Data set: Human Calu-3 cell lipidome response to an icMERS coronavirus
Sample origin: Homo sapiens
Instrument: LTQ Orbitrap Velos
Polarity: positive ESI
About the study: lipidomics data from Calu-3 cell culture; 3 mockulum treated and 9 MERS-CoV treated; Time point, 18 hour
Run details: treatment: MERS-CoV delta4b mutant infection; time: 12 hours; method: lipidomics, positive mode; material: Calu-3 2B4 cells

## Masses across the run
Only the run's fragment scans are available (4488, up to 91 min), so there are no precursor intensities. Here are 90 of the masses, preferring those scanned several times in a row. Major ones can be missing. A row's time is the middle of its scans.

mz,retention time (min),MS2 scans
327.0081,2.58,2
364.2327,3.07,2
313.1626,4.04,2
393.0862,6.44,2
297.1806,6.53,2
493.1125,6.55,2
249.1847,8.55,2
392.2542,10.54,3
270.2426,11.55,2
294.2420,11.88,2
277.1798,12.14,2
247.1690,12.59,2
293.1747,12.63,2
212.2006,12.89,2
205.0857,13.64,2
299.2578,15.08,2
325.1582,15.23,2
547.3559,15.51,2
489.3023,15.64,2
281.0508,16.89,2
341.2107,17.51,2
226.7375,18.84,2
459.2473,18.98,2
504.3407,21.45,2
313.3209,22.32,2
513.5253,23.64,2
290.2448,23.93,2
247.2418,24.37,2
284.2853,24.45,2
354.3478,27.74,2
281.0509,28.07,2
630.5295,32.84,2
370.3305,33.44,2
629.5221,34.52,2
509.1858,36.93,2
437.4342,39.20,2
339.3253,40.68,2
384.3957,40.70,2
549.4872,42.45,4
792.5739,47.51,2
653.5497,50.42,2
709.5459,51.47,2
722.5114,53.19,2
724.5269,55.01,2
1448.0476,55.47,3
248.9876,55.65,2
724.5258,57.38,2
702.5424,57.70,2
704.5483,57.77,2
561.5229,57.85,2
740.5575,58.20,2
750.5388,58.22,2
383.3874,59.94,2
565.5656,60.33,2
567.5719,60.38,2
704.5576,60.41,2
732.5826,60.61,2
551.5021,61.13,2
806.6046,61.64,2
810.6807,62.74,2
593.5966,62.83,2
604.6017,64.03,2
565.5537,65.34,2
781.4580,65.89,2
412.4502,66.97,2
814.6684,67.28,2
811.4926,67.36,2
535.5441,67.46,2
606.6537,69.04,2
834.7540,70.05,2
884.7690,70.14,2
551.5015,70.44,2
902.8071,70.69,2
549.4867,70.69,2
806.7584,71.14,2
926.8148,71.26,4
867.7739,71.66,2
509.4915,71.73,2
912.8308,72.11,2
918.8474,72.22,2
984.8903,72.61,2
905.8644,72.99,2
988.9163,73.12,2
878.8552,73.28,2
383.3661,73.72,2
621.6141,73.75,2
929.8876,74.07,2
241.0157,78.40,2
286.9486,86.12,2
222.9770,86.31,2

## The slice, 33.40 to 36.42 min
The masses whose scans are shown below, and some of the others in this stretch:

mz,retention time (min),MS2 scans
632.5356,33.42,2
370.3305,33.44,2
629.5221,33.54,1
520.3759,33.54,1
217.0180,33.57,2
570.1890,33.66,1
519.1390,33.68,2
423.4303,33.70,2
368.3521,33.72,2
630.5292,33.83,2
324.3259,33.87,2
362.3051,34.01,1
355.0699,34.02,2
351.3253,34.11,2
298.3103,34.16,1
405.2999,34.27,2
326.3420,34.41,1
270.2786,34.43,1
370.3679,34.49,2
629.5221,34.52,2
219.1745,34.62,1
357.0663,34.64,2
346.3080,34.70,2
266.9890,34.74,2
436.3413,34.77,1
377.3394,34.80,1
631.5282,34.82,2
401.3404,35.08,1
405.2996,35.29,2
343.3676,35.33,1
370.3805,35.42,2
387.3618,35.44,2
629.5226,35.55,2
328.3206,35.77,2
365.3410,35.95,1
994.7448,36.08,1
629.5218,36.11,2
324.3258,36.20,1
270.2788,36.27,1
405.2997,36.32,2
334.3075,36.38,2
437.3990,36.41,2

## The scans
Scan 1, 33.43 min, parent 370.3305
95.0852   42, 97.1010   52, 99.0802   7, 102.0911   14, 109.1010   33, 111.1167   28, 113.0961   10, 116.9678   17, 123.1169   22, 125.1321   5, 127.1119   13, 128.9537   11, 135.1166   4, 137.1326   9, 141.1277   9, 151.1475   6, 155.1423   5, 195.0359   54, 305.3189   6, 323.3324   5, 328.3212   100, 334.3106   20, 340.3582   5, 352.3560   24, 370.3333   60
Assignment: Likely formula C22H43NO3 ([M+H]+, ion C22H44NO3+). Estimated probability 0.90.
Fragment ions: 95.0852: C7H11+; 97.1010: C7H13+; 99.0802: C6H11O+; 102.0911: C5H12NO+; 109.1010: C8H13+; 111.1167: C8H15+; 113.0961: C7H13O+; 123.1169: C9H15+; 125.1321: C9H17+; 127.1119: C8H15O+; 135.1166: C10H15+; 137.1326: C10H17+; 141.1277: C9H17O+; 151.1475: C11H19+; 155.1423: C10H19O+; 328.3212: C20H42NO2+; 334.3106: C22H40NO+; 370.3333: C22H44NO3+ (precursor)
Possible structures for C22H43NO3 [M+H]+ (probability): 2-acetamidoicosanoic acid, CCCCCCCCCCCCCCCCCCC(NC(C)=O)C(=O)O (19%); none of these (81%)

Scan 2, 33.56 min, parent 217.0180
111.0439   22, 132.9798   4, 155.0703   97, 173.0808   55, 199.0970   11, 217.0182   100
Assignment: By mass alone: 111.0439 C6H7O2+. Formula: undetermined. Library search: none.

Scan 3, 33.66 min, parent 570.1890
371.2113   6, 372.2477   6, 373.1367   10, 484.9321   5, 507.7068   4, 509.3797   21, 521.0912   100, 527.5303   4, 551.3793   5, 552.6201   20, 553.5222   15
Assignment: Tentative composition C28H32N3O8S+. Some main peaks are unassigned, so the spectrum may be mixed.

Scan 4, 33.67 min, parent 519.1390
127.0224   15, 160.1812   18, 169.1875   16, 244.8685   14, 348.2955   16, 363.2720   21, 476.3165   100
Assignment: Reads as siloxane background ion. This scan alone may not settle the call. Estimated probability 0.93.

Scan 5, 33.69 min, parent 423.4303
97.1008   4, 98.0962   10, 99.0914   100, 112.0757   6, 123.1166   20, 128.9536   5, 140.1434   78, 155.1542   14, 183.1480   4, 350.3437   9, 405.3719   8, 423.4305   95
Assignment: [M+H]+ of C27H54N2O; a weak lead is N-(2,2,6,6-tetramethylpiperidin-4-yl)octadecanamide, CCCCCCCCCCCCCCCCCC(=O)NC1CC(C)(C)NC(C)(C)C1 or something close to it. Estimated probability 0.65.
Fragment ions: 97.1008: C7H13+; 98.0962: C6H12N+; 99.0914: C5H11N2+; 112.0757: C6H10NO+; 123.1166: C9H15+; 140.1434: C9H18N+; 155.1542: C9H19N2+; 423.4305: C27H55N2O+ (precursor)

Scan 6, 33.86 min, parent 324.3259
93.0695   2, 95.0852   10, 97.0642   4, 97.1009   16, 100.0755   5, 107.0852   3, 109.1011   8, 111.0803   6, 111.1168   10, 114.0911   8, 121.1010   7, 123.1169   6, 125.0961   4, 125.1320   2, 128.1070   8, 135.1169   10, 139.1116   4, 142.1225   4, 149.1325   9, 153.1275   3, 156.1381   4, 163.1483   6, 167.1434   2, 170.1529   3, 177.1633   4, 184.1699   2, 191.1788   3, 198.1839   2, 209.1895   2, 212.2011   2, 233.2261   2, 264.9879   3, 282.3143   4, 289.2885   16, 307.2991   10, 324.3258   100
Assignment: Likely formula C21H41NO ([M+H]+, ion C21H42NO+). Estimated probability 0.93. Likely class: Fatty Acyls.
Fragment ions: 93.0695: C7H9+; 95.0852: C7H11+; 97.0642: C6H9O+; 97.1009: C7H13+; 100.0755: C5H10NO+; 107.0852: C8H11+; 109.1011: C8H13+; 111.0803: C7H11O+; 111.1168: C8H15+; 114.0911: C6H12NO+; 121.1010: C9H13+; 123.1169: C9H15+; 125.0961: C8H13O+; 125.1320: C9H17+; 128.1070: C7H14NO+; 135.1169: C10H15+; 139.1116: C9H15O+; 142.1225: C8H16NO+; 149.1325: C11H17+; 153.1275: C10H17O+; 156.1381: C9H18NO+; 163.1483: C12H19+; 167.1434: C11H19O+; 170.1529: C10H20NO+; 177.1633: C13H21+; 184.1699: C11H22NO+; 209.1895: C14H25O+; 212.2011: C13H26NO+; 282.3143: C19H40N+; 289.2885: C21H37+; 307.2991: C21H39O+; 324.3258: C21H42NO+ (precursor)

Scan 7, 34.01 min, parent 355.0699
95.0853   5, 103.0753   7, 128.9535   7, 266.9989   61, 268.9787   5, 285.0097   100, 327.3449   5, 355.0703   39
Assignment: Reads as siloxane background ion. Estimated probability 0.95.

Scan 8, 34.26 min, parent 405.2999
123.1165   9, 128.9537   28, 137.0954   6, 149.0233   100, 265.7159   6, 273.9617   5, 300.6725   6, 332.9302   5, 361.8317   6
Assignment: Tentative composition C25H41O4+. This scan alone may not settle the call. Estimated probability 0.79.
Fragment ions: 123.1165: C9H15+; 137.0954: C9H13O+; 149.0233: C8H5O3+

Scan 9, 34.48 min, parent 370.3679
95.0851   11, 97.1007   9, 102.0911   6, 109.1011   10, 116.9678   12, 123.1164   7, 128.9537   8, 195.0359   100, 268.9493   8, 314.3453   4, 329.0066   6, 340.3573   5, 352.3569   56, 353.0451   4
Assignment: Tentative composition C23H48NO2+. This scan alone may not settle the call.

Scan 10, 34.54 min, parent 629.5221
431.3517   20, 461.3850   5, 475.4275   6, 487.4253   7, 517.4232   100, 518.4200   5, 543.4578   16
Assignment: Tentative formulas, best first: C39H69N2O4+, score 0.09. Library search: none.

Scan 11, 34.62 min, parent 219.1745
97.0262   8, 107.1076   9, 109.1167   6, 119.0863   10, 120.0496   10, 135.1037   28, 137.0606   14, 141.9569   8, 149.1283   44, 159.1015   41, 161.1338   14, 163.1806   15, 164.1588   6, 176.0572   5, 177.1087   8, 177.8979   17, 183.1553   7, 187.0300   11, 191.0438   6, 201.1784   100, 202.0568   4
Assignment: Tentative composition C15H23O+. This scan alone may not settle the call. Some main peaks are unassigned, so the spectrum may be mixed.

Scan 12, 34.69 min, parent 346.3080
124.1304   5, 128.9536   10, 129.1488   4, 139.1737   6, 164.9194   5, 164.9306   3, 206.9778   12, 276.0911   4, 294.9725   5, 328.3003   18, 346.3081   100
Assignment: Tentative composition C21H41NNaO+. Another ion of the same compound would help confirm this.

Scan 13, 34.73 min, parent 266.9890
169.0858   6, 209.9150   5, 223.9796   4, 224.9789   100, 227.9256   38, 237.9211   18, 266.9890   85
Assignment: Reads as inorganic or metal-containing ion. Estimated probability 0.80.

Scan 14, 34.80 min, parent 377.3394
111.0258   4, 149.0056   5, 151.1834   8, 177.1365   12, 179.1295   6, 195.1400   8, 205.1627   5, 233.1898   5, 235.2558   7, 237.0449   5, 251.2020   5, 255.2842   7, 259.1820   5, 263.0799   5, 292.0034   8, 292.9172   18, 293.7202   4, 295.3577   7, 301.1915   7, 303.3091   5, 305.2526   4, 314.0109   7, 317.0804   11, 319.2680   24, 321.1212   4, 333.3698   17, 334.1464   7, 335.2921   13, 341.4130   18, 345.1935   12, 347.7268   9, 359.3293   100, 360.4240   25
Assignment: Mass differences fit H2O to 359.3293, C3H6 to 335.2921. Tentative formulas, best first: C25H45O2+, score 0.32. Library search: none.

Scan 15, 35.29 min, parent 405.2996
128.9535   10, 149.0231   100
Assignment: Tentative composition C25H41O4+. Estimated probability 0.69. Likely class: Benzene and substituted derivatives.
Fragment ions: 149.0231: C8H5O3+

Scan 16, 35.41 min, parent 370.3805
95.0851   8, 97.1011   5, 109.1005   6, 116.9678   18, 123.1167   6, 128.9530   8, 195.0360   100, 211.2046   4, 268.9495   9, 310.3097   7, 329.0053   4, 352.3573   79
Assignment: By mass alone: 123.1167 C9H15+, 109.1005 C8H13+, 95.0851 C7H11+. Formula: undetermined. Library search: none.

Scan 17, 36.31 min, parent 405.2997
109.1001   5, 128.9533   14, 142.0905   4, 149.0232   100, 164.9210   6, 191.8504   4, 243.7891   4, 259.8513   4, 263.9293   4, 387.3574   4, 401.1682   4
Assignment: Tentative composition C25H41O4+. Estimated probability 0.73. Likely class: Benzene and substituted derivatives. This scan alone may not settle the call.
Fragment ions: 149.0232: C8H5O3+

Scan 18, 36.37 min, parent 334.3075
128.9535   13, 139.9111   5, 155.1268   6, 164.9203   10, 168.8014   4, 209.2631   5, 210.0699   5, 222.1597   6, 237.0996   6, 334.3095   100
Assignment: Tentative composition C20H41NNaO+. Another ion of the same compound would help confirm this.

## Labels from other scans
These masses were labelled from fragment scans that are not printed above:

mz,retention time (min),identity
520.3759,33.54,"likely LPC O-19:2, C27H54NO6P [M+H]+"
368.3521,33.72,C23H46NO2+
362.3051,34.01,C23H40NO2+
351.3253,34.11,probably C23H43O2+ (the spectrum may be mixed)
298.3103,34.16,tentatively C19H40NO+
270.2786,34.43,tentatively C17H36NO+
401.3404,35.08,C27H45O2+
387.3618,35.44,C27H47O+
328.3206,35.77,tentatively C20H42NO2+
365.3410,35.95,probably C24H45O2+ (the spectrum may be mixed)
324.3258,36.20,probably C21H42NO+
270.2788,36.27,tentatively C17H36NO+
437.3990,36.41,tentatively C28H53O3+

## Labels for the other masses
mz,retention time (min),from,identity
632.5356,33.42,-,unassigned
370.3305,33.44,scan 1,probably C22H43NO3 [M+H]+
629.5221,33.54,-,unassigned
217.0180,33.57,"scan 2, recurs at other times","unassigned (perhaps background, or a peak's tail)"
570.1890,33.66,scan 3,tentatively C28H32N3O8S+ (the spectrum may be mixed)
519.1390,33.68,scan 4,probably a siloxane background ion
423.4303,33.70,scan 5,"tentatively N-(2,2,6,6-tetramethylpiperidin-4-yl)octadecanamide or an isomer, C27H54N2O [M+H]+, usually a lab contaminant"
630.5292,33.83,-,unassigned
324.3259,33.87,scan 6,probably C21H41NO [M+H]+
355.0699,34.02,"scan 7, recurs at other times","probably a siloxane background ion (perhaps background, or a peak's tail)"
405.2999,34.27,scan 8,tentatively C25H41O4+
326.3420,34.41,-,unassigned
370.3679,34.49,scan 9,tentatively C23H48NO2+
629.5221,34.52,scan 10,unassigned
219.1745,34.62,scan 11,tentatively C15H23O+ (the spectrum may be mixed)
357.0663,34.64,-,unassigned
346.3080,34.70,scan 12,tentatively C21H41NNaO+
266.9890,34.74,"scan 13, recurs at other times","probably an inorganic or metal-containing ion (perhaps background, or a peak's tail)"
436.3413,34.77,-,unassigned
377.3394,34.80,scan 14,unassigned
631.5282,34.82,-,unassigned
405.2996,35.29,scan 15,tentatively C25H41O4+
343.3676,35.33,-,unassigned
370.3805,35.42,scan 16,unassigned
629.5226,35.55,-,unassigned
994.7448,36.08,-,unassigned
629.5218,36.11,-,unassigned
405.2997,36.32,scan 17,tentatively C25H41O4+
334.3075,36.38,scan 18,tentatively C20H41NNaO+